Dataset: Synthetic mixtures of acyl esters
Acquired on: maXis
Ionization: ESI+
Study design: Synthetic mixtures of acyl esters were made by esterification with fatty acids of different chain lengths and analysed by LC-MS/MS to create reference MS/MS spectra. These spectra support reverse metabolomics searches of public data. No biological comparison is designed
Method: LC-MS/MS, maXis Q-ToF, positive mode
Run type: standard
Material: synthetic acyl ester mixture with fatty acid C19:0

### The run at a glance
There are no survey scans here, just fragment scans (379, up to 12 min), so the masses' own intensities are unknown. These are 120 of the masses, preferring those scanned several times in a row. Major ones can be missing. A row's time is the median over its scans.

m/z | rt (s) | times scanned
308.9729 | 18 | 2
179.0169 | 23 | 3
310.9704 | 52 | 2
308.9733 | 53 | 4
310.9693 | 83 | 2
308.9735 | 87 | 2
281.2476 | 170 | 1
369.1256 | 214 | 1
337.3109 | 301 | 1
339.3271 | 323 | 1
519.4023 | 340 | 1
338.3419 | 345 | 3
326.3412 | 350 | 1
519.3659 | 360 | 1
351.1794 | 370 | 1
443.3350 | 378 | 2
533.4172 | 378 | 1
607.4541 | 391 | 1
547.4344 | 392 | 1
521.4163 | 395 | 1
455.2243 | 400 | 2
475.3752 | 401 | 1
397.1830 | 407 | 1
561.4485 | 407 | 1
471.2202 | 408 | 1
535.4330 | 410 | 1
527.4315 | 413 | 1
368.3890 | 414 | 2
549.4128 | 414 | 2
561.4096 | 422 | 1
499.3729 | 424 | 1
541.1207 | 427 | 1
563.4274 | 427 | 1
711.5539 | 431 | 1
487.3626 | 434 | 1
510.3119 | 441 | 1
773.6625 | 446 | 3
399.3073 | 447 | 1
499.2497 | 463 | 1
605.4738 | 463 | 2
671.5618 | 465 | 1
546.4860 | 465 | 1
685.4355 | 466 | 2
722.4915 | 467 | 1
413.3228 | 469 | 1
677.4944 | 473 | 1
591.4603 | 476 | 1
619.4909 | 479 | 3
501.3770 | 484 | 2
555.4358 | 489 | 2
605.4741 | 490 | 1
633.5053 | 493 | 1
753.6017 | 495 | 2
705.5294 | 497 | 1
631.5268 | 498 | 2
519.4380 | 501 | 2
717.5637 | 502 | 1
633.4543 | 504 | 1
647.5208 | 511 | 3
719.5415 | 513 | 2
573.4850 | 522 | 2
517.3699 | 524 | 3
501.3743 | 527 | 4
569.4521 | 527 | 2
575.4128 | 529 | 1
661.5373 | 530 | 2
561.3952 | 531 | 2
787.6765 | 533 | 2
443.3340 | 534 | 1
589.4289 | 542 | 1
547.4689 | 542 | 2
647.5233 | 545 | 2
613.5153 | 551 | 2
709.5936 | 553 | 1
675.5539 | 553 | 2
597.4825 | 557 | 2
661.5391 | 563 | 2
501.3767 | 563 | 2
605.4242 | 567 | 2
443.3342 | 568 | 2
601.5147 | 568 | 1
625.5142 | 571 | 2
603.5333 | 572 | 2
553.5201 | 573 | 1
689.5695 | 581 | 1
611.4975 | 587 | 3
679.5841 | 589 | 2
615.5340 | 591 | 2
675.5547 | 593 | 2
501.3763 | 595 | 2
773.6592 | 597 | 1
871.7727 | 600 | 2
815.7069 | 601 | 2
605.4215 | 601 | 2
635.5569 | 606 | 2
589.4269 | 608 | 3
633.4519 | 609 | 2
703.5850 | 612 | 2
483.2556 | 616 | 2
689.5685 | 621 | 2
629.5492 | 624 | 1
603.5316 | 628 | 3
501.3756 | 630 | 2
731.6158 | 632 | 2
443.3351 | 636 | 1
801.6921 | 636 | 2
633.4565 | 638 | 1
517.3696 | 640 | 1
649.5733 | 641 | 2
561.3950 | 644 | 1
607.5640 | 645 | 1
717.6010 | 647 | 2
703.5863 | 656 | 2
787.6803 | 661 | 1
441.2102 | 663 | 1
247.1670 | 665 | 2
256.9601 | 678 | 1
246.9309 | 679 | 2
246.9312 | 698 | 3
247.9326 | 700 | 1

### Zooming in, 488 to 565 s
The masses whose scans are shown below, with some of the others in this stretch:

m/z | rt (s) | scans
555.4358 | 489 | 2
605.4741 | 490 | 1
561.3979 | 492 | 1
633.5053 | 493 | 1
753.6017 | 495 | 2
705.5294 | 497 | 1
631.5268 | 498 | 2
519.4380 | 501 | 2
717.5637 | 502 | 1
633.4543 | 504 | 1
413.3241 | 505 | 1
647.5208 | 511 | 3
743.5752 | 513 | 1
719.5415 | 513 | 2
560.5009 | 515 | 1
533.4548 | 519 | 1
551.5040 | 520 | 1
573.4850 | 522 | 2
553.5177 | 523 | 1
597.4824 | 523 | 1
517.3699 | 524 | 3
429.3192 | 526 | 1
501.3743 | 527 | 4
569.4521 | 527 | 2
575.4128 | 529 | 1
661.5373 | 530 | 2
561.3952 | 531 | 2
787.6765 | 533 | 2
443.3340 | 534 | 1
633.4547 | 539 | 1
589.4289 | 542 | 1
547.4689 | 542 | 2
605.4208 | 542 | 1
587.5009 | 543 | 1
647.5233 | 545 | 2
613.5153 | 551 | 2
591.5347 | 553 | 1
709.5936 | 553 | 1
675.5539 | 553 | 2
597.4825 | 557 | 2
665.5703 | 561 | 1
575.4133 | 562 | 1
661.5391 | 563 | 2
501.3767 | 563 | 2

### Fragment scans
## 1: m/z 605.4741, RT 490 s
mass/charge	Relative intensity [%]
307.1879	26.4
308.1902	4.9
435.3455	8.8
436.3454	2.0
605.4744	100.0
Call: Ion formula probably C35H66NaO6+.
Assigned peaks:
  605.4744 C35H66NaO6+ (precursor)
  307.1879 C16H28NaO4+

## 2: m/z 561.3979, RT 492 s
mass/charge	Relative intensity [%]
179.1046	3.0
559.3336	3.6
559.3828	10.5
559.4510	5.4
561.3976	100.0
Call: Ion formula probably C28H58NaO9+.

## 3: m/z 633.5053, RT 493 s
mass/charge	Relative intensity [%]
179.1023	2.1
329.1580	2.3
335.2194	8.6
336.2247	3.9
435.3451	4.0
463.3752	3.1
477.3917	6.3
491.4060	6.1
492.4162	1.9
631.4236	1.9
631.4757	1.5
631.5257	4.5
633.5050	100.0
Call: Ion formula probably C37H70NaO6+.
Assigned peaks:
  633.5050 C37H70NaO6+ (precursor)
  491.4060 C29H56NaO4+
  335.2194 C18H32NaO4+

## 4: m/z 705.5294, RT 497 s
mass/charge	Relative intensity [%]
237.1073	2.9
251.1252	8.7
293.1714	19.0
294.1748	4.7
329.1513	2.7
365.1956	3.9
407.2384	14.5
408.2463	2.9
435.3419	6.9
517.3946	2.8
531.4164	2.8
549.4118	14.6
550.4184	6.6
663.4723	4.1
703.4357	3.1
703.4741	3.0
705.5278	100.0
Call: Ion formula probably C40H74NaO8+. A better scan would help confirm this.
Assigned peaks:
  705.5278 C40H74NaO8+ (precursor)
  435.3419 C25H48NaO4+
  407.2384 C21H36NaO6+
  365.1956 C20H29O6+
  293.1714 C15H26NaO4+
  251.1252 C12H20NaO4+

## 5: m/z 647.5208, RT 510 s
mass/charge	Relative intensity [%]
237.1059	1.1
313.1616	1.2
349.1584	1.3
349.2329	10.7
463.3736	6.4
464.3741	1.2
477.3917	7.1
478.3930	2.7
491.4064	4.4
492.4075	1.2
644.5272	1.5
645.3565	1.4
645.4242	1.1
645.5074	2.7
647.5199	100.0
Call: Ion formula probably C38H72NaO6+.
Assigned peaks:
  647.5199 C38H72NaO6+ (precursor)
  463.3736 C27H52NaO4+
  349.2329 C19H34NaO4+
  313.1616 C14H26NaO6+

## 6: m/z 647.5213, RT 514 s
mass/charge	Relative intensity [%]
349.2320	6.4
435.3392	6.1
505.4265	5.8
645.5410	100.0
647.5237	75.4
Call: Ion formula probably C38H72NaO6+. A better scan would help confirm this.

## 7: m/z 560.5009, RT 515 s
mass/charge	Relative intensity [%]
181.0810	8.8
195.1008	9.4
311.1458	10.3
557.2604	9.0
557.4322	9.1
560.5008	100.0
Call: Ion formula C34H67NNaO3+; adduct and structure open. This ion alone may not settle the call.

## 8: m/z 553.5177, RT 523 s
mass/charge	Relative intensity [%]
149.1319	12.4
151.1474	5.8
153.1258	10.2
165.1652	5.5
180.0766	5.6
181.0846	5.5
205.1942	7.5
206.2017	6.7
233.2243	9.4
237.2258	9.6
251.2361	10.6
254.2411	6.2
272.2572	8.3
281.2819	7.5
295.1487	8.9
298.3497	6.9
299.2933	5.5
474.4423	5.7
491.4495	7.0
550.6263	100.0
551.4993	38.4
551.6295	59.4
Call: Fragments with one fitting formula: 151.1474 C11H19+, 149.1319 C11H17+. Formula: undetermined. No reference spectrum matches.

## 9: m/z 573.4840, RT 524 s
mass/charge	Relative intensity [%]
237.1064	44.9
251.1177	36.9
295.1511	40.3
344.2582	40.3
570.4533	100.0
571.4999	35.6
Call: Ion formula probably C35H66NaO4+. A better scan would help confirm this. Some main peaks are unassigned, so the spectrum may be mixed.

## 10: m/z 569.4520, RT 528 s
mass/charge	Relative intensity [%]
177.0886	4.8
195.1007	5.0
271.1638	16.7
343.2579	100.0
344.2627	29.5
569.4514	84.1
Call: Tentative formulas, best first: C32H61N2O6+, score 0.40. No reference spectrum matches.

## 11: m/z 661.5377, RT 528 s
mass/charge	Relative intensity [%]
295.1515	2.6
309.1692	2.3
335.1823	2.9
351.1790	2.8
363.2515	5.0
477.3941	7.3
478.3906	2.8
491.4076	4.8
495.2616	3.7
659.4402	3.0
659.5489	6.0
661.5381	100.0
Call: Ion formula probably C39H74NaO6+.
Assigned peaks:
  661.5381 C39H74NaO6+ (precursor)
  477.3941 C30H53O4+
  335.1823 C17H28NaO5+
  295.1515 C14H24NaO5+

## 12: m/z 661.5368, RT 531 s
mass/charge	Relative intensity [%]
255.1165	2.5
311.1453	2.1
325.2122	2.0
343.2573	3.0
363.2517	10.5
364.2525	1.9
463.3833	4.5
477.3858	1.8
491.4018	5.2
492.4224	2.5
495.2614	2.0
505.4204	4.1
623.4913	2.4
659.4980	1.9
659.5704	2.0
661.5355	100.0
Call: Ion formula C39H74NaO6+; adduct and structure open. A better scan would help confirm this.

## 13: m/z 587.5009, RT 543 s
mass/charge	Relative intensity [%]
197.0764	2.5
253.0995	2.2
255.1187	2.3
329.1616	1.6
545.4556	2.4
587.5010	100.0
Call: Ion formula probably C36H68NaO4+.

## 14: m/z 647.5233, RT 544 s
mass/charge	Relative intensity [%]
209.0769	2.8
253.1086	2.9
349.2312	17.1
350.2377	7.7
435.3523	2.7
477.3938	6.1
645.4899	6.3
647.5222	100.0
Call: Ion formula probably C38H72NaO6+. A better scan would help confirm this.

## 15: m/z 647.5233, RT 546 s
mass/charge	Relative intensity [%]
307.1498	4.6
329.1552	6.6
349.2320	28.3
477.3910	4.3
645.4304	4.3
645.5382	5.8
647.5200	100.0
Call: Ion formula probably C38H72NaO6+. A better scan would help confirm this.

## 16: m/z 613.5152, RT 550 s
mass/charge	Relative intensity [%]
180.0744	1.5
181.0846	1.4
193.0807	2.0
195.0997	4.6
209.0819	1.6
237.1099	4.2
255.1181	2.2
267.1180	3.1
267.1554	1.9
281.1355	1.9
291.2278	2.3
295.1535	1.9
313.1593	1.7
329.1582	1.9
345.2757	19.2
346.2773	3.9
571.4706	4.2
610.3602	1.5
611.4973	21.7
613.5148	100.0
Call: Ion formula probably C38H70NaO4+. This ion alone may not settle the call.
Assigned peaks:
  613.5148 C38H70NaO4+ (precursor)
  571.4706 C35H64NaO4+
  345.2757 C21H38NaO2+
  291.2278 C17H32NaO2+
  267.1554 C13H24NaO4+
  237.1099 C11H18NaO4+
  195.0997 C9H16NaO3+

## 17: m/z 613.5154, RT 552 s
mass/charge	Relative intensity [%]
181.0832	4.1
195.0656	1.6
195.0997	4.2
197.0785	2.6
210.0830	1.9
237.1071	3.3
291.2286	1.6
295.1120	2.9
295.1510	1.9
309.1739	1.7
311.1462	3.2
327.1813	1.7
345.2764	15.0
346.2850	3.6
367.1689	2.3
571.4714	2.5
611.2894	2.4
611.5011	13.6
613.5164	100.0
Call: Ion formula probably C38H70NaO4+. This ion alone may not settle the call.

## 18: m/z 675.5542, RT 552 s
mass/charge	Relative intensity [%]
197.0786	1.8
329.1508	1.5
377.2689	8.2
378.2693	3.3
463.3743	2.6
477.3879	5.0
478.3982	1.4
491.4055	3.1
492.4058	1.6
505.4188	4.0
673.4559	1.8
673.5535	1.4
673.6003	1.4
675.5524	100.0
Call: Ion formula probably C40H76NaO6+. A better scan would help confirm this.

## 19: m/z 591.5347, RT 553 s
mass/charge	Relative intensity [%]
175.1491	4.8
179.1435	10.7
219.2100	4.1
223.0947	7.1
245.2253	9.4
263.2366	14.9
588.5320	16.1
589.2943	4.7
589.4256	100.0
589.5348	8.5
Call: Ion formula C38H71O4+; adduct and structure open. Some main peaks are unassigned, so the spectrum may be mixed.

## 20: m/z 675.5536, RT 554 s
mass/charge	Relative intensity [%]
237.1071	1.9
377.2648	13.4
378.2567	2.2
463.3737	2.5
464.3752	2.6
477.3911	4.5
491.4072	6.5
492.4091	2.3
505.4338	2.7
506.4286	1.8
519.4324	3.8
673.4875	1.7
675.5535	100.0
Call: C40H76NaO6+; most likely C40H76O6 as [M+Na]+. No structure assigned.
Assigned peaks:
  675.5535 C40H76NaO6+ (precursor)
  463.3737 C27H52NaO4+
  377.2648 C21H38NaO4+

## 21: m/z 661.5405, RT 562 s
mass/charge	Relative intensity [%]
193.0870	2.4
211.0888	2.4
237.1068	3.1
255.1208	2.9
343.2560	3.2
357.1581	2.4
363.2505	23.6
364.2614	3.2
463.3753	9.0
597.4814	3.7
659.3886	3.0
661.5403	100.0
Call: Ion formula probably C39H74NaO6+.
Assigned peaks:
  661.5403 C39H74NaO6+ (precursor)
  363.2505 C20H36NaO4+
  255.1208 C11H20NaO5+

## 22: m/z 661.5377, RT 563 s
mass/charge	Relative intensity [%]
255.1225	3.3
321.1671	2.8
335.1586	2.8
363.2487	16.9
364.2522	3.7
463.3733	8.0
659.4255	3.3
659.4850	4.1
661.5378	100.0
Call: Ion formula probably C39H74NaO6+.
Assigned peaks:
  661.5378 C39H74NaO6+ (precursor)
  463.3733 C27H52NaO4+
  363.2487 C20H36NaO4+
  321.1671 C16H26NaO5+
  255.1225 C13H19O5+

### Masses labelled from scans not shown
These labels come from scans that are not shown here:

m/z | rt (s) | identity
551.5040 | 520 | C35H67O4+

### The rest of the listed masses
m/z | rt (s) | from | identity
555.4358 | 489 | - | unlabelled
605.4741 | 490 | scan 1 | tentatively C35H66NaO6+
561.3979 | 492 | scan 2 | tentatively C28H58NaO9+
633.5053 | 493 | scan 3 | tentatively C37H70NaO6+
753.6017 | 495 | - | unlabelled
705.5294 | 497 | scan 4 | tentatively C40H74NaO8+
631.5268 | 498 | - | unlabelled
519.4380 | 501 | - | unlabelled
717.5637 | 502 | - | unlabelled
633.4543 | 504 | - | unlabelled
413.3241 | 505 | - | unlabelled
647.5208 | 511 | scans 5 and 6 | tentatively C38H72NaO6+
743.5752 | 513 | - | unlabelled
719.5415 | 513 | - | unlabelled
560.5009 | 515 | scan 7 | probably C34H67NNaO3+
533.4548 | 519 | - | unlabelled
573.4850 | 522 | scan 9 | tentatively C35H66NaO4+ (the spectrum may be mixed)
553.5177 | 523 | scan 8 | unlabelled
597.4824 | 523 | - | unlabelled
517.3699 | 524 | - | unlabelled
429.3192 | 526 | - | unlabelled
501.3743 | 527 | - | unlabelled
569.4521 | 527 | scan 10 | unlabelled
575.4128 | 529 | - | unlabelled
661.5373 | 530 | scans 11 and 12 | tentatively C39H74NaO6+
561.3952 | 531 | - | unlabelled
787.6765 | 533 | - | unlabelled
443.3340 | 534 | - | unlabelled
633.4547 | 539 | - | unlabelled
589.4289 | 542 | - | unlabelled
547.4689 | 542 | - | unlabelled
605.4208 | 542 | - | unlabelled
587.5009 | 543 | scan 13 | tentatively C36H68NaO4+
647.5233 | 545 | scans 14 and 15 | tentatively C38H72NaO6+
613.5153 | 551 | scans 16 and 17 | tentatively C38H70NaO4+
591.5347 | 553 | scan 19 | probably C38H71O4+ (the spectrum may be mixed)
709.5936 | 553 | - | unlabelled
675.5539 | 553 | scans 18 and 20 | probably C40H76O6 [M+Na]+
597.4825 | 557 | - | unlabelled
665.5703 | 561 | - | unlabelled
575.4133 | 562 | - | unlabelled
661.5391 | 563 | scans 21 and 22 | tentatively C39H74NaO6+
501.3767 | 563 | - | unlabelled